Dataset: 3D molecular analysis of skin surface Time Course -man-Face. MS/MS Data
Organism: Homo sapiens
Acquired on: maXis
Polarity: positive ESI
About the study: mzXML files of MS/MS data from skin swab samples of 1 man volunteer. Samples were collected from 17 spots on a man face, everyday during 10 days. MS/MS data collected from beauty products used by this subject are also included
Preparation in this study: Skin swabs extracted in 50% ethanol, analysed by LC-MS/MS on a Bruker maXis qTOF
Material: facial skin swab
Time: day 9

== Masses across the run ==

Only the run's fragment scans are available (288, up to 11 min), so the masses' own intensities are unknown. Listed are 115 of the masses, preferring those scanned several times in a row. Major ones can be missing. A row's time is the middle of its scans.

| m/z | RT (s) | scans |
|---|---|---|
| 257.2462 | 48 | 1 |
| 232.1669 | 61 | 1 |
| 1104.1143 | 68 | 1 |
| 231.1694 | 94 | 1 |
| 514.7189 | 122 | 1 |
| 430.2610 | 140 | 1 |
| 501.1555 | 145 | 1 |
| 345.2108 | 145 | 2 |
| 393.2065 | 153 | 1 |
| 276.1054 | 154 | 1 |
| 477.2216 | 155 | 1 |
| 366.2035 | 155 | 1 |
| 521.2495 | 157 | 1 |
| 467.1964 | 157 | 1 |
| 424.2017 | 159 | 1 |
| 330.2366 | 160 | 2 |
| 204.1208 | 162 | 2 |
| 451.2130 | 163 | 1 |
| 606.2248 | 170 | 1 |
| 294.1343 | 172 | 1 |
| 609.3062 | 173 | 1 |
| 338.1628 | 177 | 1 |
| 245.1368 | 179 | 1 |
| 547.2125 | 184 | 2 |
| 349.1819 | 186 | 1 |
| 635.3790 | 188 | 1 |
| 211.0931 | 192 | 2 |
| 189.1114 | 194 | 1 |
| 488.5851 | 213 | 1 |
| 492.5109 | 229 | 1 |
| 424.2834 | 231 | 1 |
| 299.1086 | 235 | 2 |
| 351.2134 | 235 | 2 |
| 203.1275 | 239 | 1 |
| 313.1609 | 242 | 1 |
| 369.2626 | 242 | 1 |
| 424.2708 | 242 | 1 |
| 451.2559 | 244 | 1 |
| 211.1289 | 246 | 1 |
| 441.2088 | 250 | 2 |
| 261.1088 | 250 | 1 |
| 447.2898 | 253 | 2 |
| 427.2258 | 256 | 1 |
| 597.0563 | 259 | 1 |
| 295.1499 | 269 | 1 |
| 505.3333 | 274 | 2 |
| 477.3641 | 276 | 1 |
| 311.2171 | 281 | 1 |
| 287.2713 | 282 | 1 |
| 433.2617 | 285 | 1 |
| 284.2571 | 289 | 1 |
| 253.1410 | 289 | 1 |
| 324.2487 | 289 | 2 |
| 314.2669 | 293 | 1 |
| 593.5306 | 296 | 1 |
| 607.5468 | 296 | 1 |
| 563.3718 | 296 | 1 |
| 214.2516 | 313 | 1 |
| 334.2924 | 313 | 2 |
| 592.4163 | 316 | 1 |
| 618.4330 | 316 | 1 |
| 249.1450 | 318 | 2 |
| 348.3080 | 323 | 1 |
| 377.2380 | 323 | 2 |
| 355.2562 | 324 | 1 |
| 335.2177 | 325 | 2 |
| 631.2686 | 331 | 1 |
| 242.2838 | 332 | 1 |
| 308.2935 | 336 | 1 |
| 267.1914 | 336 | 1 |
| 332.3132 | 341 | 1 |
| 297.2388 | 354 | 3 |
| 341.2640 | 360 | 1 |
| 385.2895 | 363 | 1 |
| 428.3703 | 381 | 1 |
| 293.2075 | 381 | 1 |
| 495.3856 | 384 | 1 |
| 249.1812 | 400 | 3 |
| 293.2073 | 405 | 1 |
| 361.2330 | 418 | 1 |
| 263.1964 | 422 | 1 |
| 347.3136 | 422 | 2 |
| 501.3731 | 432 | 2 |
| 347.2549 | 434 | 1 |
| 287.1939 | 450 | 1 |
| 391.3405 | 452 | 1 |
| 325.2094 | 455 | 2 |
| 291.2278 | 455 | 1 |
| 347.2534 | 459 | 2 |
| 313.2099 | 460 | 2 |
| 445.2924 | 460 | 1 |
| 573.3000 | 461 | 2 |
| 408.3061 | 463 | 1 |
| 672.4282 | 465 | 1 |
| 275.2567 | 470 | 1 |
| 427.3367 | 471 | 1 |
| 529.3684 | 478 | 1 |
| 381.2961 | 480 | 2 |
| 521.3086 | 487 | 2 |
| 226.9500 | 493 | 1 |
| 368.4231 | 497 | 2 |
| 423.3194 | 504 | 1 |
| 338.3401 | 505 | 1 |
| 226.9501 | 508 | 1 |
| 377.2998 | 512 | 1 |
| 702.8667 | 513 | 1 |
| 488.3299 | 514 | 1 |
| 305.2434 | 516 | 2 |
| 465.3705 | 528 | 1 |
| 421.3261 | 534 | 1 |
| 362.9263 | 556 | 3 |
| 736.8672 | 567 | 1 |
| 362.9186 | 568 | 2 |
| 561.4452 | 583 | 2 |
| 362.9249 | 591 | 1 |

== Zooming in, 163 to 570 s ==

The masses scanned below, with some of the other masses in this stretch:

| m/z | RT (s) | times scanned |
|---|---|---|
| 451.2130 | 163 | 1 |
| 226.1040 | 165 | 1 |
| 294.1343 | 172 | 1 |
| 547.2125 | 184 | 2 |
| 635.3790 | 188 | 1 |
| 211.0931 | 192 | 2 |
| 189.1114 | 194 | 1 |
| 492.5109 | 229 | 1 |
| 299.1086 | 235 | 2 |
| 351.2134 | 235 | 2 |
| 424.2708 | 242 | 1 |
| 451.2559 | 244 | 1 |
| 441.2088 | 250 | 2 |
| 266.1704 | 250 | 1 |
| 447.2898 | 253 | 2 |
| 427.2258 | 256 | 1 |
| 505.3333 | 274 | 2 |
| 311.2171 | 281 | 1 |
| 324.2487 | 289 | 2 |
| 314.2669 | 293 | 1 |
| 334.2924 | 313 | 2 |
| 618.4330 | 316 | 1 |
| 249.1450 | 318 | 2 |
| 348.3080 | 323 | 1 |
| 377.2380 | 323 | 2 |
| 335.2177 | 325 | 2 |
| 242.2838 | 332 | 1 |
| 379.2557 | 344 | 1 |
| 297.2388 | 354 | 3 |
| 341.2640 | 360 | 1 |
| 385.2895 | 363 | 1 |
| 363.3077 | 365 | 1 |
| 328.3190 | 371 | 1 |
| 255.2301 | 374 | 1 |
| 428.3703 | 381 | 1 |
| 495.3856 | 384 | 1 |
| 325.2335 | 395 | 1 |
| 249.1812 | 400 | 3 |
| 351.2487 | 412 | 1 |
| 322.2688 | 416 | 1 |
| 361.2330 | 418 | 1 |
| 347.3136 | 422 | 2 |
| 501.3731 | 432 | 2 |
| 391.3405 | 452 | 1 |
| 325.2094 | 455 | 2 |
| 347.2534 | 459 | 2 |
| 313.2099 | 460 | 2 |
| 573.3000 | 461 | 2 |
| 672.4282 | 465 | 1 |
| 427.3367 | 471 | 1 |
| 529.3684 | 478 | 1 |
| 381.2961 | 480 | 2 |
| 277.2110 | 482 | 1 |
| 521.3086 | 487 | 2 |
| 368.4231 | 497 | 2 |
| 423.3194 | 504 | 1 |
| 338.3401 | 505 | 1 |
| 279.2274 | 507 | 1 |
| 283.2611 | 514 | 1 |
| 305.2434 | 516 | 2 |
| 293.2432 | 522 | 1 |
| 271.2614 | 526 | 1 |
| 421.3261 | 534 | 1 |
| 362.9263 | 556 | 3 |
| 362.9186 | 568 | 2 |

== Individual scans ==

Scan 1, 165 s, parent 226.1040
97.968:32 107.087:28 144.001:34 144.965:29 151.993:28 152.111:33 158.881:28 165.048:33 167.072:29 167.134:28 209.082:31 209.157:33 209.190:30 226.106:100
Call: Composition C9H17NNaO4+; not identified further. Another ion of the same compound would help confirm this. Some main peaks are unassigned, so the spectrum may be mixed.

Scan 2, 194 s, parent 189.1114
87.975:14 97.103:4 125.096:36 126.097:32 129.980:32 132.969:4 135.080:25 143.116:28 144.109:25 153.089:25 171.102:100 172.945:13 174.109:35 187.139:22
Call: Likely formula C9H16O4 ([M+H]+, ion C9H17O4+).

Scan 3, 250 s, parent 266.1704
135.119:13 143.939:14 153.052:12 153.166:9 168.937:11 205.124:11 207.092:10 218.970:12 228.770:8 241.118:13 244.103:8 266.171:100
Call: Best ion formula, uncertain: C13H25NNaO3+. Another ion of the same compound would help confirm this.

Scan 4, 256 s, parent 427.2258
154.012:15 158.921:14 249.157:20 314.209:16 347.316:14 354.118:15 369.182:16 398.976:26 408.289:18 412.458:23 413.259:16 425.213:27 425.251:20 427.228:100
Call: Best ion formula, uncertain: C21H34F2NaO5+. Another ion of the same compound would help confirm this. Some main peaks are unassigned, so the spectrum may be mixed.

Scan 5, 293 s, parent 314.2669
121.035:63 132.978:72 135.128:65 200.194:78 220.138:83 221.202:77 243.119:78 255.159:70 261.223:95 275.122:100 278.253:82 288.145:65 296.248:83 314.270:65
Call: Best ion formula, uncertain: C18H36NO3+. A better scan would help confirm this. Some main peaks are unassigned, so the spectrum may be mixed.

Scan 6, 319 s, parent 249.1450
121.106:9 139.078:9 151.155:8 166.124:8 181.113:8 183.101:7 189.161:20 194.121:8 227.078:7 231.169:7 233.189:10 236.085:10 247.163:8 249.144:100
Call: Best ion formula, uncertain: C13H22NaO3+. Another ion of the same compound would help confirm this.

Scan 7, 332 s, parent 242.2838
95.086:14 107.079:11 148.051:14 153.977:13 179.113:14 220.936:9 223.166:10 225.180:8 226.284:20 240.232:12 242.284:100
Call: Best ion formula, uncertain: C16H36N+.

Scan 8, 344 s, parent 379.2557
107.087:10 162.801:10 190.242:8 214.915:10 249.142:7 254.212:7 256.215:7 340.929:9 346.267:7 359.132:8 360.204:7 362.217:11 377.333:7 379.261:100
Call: Best ion formula, uncertain: C19H36N2NaO4+. Another ion of the same compound would help confirm this.

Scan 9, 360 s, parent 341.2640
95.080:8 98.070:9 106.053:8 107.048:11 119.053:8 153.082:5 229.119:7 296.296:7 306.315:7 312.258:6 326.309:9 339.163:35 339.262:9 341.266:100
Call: Best ion formula, uncertain: C18H38NaO4+. Another ion of the same compound would help confirm this.

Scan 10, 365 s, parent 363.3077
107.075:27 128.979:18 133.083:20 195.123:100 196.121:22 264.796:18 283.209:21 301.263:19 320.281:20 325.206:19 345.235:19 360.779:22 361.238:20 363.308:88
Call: [M+H]+ of C20H42O5; a weak lead is 3,6,9,12-Tetraoxatetracosan-1-ol, CCCCCCCCCCCCOCCOCCOCCOCCO or something close to it. Some main peaks are unassigned, so the spectrum may be mixed.

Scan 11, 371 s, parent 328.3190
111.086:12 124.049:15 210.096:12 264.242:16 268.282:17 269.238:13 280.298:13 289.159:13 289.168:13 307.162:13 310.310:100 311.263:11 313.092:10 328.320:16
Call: Best ion formula, uncertain: C20H42NO2+.

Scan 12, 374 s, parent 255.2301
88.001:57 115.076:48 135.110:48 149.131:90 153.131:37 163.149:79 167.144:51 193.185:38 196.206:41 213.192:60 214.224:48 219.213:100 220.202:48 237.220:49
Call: Composition C16H31O2+; not identified further. A better scan would help confirm this. Some main peaks are unassigned, so the spectrum may be mixed.

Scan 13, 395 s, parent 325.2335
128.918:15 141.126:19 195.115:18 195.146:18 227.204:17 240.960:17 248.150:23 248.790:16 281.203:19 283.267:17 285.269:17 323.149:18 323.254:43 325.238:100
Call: Best ion formula, uncertain: C17H34NaO4+. Another ion of the same compound would help confirm this. Some main peaks are unassigned, so the spectrum may be mixed.

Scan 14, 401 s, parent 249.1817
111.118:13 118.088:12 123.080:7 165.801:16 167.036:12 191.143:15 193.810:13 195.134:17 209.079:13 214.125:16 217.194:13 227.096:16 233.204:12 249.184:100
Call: Composition C14H26NaO2+; not identified further. Another ion of the same compound would help confirm this.

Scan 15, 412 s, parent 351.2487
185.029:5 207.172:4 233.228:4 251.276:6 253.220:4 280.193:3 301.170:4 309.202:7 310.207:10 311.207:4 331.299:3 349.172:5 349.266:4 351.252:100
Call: Best ion formula, uncertain: C19H36NaO4+. Another ion of the same compound would help confirm this.

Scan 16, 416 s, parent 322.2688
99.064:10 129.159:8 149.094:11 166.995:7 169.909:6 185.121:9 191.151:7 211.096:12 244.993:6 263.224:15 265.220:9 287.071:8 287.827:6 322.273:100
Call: Best ion formula, uncertain: C18H37NNaO2+. Another ion of the same compound would help confirm this.

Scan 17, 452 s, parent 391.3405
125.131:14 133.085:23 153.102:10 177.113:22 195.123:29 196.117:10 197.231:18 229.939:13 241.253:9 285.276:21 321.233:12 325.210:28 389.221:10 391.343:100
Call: Likely formula C22H46O5 ([M+H]+, ion C22H47O5+).

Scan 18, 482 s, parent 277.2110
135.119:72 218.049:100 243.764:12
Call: Best ion formula, uncertain: C16H30NaO2+. Another ion of the same compound would help confirm this.

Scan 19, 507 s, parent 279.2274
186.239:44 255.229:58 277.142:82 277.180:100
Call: Composition C16H32NaO2+; not identified further. Another ion of the same compound would help confirm this. Some main peaks are unassigned, so the spectrum may be mixed.

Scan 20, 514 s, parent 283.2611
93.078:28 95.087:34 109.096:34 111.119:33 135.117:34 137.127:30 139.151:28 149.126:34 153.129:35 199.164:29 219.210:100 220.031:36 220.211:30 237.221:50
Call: Best ion formula, uncertain: C18H35O2+. Some main peaks are unassigned, so the spectrum may be mixed.

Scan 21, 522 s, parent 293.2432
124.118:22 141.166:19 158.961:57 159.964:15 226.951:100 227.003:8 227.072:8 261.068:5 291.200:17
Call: Best ion formula, uncertain: C17H34NaO2+. Another ion of the same compound would help confirm this. Some main peaks are unassigned, so the spectrum may be mixed.

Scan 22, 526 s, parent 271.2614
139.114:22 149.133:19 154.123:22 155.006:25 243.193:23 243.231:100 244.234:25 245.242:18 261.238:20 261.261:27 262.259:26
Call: [M+H]+ of C17H34O2; a weak lead is Ethyl pentadecanoate, CCCCCCCCCCCCCCC(=O)OCC or something close to it. Some main peaks are unassigned, so the spectrum may be mixed.

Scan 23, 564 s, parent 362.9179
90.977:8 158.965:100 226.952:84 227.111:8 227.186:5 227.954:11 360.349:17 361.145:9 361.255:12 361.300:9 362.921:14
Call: Likely inorganic or metal-containing ion.

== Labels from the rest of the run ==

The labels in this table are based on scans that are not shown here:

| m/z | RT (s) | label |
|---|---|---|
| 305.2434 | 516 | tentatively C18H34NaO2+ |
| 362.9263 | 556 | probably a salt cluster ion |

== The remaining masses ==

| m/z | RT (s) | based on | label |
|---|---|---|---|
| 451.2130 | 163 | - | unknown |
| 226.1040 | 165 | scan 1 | probably C9H17NNaO4+ (the spectrum may be mixed) |
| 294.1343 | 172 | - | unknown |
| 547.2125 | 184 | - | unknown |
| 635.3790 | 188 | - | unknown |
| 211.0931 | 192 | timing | probably [M+Na]+ of the molecule that gives 189.1114 (C9H16O4) |
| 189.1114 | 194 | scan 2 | probably C9H16O4 [M+H]+ |
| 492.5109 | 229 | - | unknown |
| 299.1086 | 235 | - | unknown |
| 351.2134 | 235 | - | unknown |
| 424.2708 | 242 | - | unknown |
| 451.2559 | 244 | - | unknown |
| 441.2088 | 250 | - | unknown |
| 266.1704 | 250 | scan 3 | tentatively C13H25NNaO3+ |
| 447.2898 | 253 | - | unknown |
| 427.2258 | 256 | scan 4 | tentatively C21H34F2NaO5+ (the spectrum may be mixed) |
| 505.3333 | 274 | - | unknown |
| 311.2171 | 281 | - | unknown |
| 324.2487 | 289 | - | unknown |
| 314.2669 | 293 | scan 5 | tentatively C18H36NO3+ (the spectrum may be mixed) |
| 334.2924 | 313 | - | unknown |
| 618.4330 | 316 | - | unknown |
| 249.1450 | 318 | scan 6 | tentatively C13H22NaO3+ |
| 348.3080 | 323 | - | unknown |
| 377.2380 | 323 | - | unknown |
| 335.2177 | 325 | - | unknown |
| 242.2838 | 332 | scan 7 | tentatively C16H36N+ |
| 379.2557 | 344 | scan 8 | tentatively C19H36N2NaO4+ |
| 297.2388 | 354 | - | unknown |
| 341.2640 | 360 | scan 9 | tentatively C18H38NaO4+ |
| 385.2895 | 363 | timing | probably [M+Na]+ of the molecule that gives 363.3077 (tentatively 3,6,9,12-Tetraoxatetracosan-1-ol or an isomer), usually a lab contaminant |
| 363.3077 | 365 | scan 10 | tentatively 3,6,9,12-Tetraoxatetracosan-1-ol or an isomer, C20H42O5 [M+H]+ (the spectrum may be mixed), usually a lab contaminant |
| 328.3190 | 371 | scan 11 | tentatively C20H42NO2+ |
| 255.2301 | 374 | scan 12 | probably C16H31O2+ (the spectrum may be mixed) |
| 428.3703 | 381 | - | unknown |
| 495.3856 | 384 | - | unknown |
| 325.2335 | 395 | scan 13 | tentatively C17H34NaO4+ (the spectrum may be mixed) |
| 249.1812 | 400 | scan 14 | probably C14H26NaO2+ |
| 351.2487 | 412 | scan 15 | tentatively C19H36NaO4+ |
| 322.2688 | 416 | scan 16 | tentatively C18H37NNaO2+ |
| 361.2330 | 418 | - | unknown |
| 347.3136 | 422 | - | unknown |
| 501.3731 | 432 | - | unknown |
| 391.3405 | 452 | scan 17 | probably C22H46O5 [M+H]+ |
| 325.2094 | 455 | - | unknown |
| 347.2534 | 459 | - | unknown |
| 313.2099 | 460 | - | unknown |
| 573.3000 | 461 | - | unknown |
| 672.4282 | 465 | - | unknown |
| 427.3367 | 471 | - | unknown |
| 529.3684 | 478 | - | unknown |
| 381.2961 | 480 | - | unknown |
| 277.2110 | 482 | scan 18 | tentatively C16H30NaO2+ |
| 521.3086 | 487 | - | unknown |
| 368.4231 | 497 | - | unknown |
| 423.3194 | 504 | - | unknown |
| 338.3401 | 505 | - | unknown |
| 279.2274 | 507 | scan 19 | probably C16H32NaO2+ (the spectrum may be mixed) |
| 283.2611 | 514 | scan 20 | tentatively C18H35O2+ (the spectrum may be mixed) |
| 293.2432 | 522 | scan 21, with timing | probably [M+Na]+ of the molecule that gives 271.2614 (tentatively Ethyl pentadecanoate or an isomer) |
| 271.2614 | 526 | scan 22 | tentatively Ethyl pentadecanoate or an isomer, C17H34O2 [M+H]+ (the spectrum may be mixed) |
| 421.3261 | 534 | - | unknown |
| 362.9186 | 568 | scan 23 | probably an inorganic or metal-containing ion |

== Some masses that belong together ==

- At 194 s, 2 masses probably come from one molecule, C9H16O4: 189.1114 [M+H]+ and 211.0931 [M+Na]+.
- At 365 s, 2 masses probably come from one molecule, tentatively 3,6,9,12-Tetraoxatetracosan-1-ol or an isomer (C20H42O5), usually a lab contaminant: 363.3077 [M+H]+ and 385.2895 [M+Na]+.
- At 526 s, 2 masses probably come from one molecule, tentatively Ethyl pentadecanoate or an isomer (C17H34O2): 271.2614 [M+H]+ and 293.2432 [M+Na]+.